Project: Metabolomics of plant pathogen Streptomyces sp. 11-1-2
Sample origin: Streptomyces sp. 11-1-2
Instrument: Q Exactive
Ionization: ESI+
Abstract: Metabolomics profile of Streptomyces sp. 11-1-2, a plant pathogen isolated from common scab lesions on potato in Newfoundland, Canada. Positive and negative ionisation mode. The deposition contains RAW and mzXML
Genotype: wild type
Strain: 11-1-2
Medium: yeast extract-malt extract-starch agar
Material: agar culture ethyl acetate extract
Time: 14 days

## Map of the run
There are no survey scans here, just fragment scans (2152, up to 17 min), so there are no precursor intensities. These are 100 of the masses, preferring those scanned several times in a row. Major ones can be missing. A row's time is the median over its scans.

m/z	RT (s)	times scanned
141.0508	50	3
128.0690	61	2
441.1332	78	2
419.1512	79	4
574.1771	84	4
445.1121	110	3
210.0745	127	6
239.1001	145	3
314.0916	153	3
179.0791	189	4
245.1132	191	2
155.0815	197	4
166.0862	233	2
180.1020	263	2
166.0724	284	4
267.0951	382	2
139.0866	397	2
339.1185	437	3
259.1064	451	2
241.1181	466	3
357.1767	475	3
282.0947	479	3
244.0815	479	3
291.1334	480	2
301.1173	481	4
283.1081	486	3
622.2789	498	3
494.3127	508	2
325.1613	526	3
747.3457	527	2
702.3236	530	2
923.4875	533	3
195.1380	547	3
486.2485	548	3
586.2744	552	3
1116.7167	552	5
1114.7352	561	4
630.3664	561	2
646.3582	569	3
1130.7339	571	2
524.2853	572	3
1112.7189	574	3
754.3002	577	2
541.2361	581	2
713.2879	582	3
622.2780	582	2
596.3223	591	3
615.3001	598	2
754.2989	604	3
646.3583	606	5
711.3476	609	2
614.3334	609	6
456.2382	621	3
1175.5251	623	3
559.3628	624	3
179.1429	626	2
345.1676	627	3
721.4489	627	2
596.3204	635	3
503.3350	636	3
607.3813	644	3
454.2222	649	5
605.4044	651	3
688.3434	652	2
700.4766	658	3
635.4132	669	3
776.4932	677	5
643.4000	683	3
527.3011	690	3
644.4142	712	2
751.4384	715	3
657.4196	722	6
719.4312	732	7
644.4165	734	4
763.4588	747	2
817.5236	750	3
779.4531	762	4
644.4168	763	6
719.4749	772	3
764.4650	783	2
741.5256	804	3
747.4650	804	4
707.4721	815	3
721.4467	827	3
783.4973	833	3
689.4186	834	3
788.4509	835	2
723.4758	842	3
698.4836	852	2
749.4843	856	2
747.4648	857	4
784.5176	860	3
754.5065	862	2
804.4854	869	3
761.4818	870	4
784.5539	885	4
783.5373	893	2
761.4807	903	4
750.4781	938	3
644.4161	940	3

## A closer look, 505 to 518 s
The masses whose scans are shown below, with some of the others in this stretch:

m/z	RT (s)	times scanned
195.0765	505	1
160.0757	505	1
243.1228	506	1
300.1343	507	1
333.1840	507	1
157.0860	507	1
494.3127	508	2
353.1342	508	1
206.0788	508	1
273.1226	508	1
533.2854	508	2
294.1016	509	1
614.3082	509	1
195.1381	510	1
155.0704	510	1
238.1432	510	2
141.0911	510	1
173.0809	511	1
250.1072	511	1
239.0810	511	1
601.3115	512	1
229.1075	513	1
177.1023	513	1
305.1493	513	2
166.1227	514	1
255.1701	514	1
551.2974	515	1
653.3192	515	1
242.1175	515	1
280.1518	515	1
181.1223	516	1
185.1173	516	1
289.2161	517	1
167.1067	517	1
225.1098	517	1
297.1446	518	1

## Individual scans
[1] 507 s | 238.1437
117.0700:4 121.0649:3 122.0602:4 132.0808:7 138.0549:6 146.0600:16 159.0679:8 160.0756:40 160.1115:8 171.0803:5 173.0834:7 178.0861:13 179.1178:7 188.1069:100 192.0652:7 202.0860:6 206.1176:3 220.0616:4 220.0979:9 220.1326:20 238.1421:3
Fragment formulas: 220.1326 C13H18NO2+, 188.1069 C12H14NO+, 178.0861 C10H12NO2+, 160.1115 C11H14N+, 160.0756 C10H10NO+, 132.0808 C9H10N+. Ion C13H20NO3+, likely [M+H]+ of C13H19NO3; structure open. Estimated probability 0.95.

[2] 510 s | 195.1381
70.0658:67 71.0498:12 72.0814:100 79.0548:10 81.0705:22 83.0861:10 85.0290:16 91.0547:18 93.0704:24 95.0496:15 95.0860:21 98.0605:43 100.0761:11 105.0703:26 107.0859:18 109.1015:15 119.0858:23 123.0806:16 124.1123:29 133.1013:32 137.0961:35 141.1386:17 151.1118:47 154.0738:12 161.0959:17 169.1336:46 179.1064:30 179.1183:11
Small ions: 151.1118 C10H15O+, 137.0961 C9H13O+, 133.1013 C10H13+, 124.1123 C8H14N+, 105.0703 C8H9+.

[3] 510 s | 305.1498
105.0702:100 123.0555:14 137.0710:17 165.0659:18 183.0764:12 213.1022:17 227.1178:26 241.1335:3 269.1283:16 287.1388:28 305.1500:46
Assigned ions: 287.1388 C16H19N2O3+, 105.0702 C8H9+. Ion C16H21N2O4+, likely [M+H]+ of C16H20N2O4; structure open. Estimated probability 0.95.

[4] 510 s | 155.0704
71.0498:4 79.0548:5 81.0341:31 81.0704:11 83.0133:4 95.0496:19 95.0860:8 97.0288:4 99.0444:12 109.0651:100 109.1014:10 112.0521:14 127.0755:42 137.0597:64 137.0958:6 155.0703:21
Assigned product ions: 137.0597 C8H9O2+, 127.0755 C7H11O2+, 109.0651 C7H9O+, 81.0341 C5H5O+. Ion formula C8H11O3+; adduct and structure open. Estimated probability 0.99.

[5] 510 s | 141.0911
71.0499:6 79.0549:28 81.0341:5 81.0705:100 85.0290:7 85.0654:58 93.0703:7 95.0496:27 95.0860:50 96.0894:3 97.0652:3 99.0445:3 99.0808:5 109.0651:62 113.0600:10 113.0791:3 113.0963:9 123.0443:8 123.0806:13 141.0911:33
Assigned product ions: 109.0651 C7H9O+, 81.0705 C6H9+. Ion formula C8H13O2+; adduct and structure open. Estimated probability 1.00.

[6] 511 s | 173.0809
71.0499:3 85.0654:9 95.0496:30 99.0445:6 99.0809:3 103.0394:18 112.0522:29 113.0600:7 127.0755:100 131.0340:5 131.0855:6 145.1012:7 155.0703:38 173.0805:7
Assigned product ions: 155.0703 C8H11O3+, 127.0755 C7H11O2+, 113.0600 C6H9O2+, 103.0394 C4H7O3+, 95.0496 C6H7O+, 85.0654 C5H9O+. Ion C8H13O4+, likely [M+H]+ of C8H12O4; structure open. Estimated probability 0.94.

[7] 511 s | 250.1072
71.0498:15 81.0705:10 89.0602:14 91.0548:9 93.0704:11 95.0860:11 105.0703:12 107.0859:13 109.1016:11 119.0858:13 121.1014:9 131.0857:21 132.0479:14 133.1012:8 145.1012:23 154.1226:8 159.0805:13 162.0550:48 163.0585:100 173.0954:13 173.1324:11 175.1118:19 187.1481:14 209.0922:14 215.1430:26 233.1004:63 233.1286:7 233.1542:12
Tentative composition C13H16NO4+. The call may need more than this one scan. Some main peaks are unassigned, so the spectrum may be mixed.

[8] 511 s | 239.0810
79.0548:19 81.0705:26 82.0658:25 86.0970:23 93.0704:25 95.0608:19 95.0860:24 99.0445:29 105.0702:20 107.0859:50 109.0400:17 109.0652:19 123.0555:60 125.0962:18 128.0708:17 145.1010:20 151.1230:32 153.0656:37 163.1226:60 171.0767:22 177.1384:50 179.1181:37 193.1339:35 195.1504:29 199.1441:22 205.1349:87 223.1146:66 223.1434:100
Small ions: 123.0555 C6H7N2O+, 107.0859 C8H11+, 99.0445 C5H7O2+, 93.0704 C7H9+, 81.0705 C6H9+.

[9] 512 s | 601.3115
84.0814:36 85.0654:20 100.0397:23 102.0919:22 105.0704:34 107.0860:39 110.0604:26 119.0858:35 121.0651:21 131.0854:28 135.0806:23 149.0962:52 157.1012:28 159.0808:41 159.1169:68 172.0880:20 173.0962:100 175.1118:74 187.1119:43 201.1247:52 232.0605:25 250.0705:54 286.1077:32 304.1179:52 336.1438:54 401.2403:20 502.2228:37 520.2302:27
Peaks explained: 175.1118 C12H15O+, 173.0962 C12H13O+, 159.1169 C12H15+. Tentative composition C32H45N2O9+. Estimated probability 0.60.

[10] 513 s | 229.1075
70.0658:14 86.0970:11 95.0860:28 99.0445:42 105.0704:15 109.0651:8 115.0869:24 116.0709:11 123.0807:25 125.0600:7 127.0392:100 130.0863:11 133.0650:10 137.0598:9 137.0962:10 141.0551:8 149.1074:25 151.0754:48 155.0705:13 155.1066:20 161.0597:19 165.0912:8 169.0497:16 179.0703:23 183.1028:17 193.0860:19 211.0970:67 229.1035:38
Peaks explained: 211.0970 C11H15O4+, 151.0754 C9H11O2+, 127.0392 C6H7O3+, 99.0445 C5H7O2+. Level 4: C11H16O5 | [M+H]+.

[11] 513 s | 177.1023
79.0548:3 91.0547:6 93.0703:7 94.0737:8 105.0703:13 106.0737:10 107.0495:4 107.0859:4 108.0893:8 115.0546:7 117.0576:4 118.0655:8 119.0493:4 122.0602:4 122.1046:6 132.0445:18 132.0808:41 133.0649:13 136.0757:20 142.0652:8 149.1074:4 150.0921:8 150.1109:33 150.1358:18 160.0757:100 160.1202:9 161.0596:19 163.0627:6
Ion C10H13N2O+, likely [M+H]+ of C10H12N2O; structure open. Estimated probability 0.91.
Candidates for C10H12N2O [M+H]+, with the chance of each:
  4-Hydroxytryptamine, NCCc1c[nH]c2cccc(O)c12 (20%)
  6-Hydroxytryptamine, NCCc1c[nH]c2cc(O)ccc12 (8%)
  none of these (72%)

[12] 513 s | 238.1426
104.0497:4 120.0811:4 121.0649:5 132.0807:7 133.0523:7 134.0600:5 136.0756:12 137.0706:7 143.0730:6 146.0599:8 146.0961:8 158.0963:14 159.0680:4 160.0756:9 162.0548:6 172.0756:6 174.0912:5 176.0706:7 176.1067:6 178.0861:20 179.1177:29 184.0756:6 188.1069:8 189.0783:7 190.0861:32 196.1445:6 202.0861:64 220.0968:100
Small ions: 136.0756 C8H10NO+, 134.0600 C8H8NO+, 132.0807 C9H10N+, 121.0649 C8H9O+.

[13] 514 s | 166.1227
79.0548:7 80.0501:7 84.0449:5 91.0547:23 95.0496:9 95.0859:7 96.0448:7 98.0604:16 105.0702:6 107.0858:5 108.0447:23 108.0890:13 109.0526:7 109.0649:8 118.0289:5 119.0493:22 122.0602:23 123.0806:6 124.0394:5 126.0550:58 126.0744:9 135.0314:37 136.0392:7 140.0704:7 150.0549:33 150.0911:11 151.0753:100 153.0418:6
Assigned ions: 122.0602 C7H8NO+, 108.0447 C6H6NO+. Tentative composition C10H16NO+. Some main peaks are unassigned, so the spectrum may be mixed.

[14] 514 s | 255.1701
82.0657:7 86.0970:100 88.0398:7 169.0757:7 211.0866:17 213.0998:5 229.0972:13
Tentative formulas, best first: C13H23N2O3+, score 0.36. Small ions: 88.0398 C3H6NO2+, 86.0970 C5H12N+, 82.0657 C5H8N+.

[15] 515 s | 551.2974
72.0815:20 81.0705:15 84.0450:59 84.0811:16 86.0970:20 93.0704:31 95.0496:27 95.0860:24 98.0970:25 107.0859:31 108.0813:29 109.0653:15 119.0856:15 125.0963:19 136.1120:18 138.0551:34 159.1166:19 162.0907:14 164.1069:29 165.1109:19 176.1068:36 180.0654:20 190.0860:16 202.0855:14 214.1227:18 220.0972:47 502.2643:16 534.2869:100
Small ions: 164.1069 C10H14NO+, 138.0551 C7H8NO2+, 108.0813 C7H10N+, 107.0859 C8H11+, 93.0704 C7H9+.

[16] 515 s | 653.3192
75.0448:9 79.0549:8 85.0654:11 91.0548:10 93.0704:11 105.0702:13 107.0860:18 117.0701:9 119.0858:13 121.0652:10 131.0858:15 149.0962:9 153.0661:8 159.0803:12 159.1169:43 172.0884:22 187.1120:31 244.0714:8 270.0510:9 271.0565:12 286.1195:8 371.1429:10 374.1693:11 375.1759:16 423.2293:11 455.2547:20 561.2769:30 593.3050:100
Small ions: 159.1169 C12H15+, 131.0858 C10H11+, 119.0858 C9H11+, 107.0860 C8H11+, 105.0702 C8H9+.

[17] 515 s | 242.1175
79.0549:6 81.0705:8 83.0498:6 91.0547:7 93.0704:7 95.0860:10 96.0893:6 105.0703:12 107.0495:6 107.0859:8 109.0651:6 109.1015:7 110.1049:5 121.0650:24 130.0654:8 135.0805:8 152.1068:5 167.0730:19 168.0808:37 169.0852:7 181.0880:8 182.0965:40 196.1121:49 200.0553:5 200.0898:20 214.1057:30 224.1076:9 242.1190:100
Assigned product ions: 196.1121 C14H14N+, 182.0965 C13H12N+, 168.0808 C12H10N+. Ion C15H16NO2+, likely [M+H]+ of C15H15NO2; structure open. Estimated probability 0.84.

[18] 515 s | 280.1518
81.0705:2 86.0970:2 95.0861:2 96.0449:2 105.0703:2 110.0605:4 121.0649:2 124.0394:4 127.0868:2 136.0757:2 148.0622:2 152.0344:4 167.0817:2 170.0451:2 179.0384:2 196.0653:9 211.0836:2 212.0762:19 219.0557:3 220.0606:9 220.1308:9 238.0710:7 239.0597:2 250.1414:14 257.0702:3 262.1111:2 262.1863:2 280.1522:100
Precursor loses CH2O to 250.1414, C2H4O2 to 220.1308. Small ions: 127.0868 C6H11N2O+, 110.0605 C6H8NO+, 95.0861 C7H11+, 86.0970 C5H12N+, 81.0705 C6H9+.

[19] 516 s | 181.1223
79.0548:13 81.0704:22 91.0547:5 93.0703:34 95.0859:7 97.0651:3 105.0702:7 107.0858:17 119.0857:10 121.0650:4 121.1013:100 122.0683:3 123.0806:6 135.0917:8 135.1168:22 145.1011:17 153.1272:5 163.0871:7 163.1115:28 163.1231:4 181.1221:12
Assigned ions: 163.1115 C11H15O+, 135.1168 C10H15+, 121.1013 C9H13+, 107.0858 C8H11+, 93.0703 C7H9+, 81.0704 C6H9+. Ion formula C11H17O2+; adduct and structure open. Estimated probability 1.00.

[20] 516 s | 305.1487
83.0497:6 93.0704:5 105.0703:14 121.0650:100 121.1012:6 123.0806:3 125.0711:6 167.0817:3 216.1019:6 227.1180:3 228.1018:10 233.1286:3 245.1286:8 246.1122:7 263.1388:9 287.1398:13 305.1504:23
Ion C16H21N2O4+, likely [M+H]+ of C16H20N2O4; structure open. A better scan would help confirm this. Estimated probability 0.73.

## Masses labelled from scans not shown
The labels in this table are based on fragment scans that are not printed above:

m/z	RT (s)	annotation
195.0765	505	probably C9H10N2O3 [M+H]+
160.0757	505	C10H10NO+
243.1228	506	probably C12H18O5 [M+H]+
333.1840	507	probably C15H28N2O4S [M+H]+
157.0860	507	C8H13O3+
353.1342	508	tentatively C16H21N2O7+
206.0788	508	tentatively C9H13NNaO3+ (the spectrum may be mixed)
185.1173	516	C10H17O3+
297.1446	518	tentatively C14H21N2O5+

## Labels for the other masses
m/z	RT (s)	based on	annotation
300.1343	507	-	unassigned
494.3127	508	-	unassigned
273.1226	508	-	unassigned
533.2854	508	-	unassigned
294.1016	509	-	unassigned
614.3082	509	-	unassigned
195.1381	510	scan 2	unassigned
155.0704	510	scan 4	C8H11O3+
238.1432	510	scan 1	probably C13H19NO3 [M+H]+
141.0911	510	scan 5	C8H13O2+
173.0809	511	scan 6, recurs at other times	probably C8H12O4 [M+H]+ (perhaps background, or a peak's tail)
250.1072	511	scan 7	tentatively C13H16NO4+ (the spectrum may be mixed)
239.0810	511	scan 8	unassigned
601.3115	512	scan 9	tentatively C32H45N2O9+
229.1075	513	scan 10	probably C11H16O5 [M+H]+
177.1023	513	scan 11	probably C10H12N2O [M+H]+
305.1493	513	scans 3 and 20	probably C16H20N2O4 [M+H]+
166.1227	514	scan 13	tentatively C10H16NO+ (the spectrum may be mixed)
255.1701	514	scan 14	unassigned
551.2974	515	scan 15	unassigned
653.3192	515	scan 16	unassigned
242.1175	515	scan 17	probably C15H15NO2 [M+H]+
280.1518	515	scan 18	unassigned
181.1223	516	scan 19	C11H17O2+
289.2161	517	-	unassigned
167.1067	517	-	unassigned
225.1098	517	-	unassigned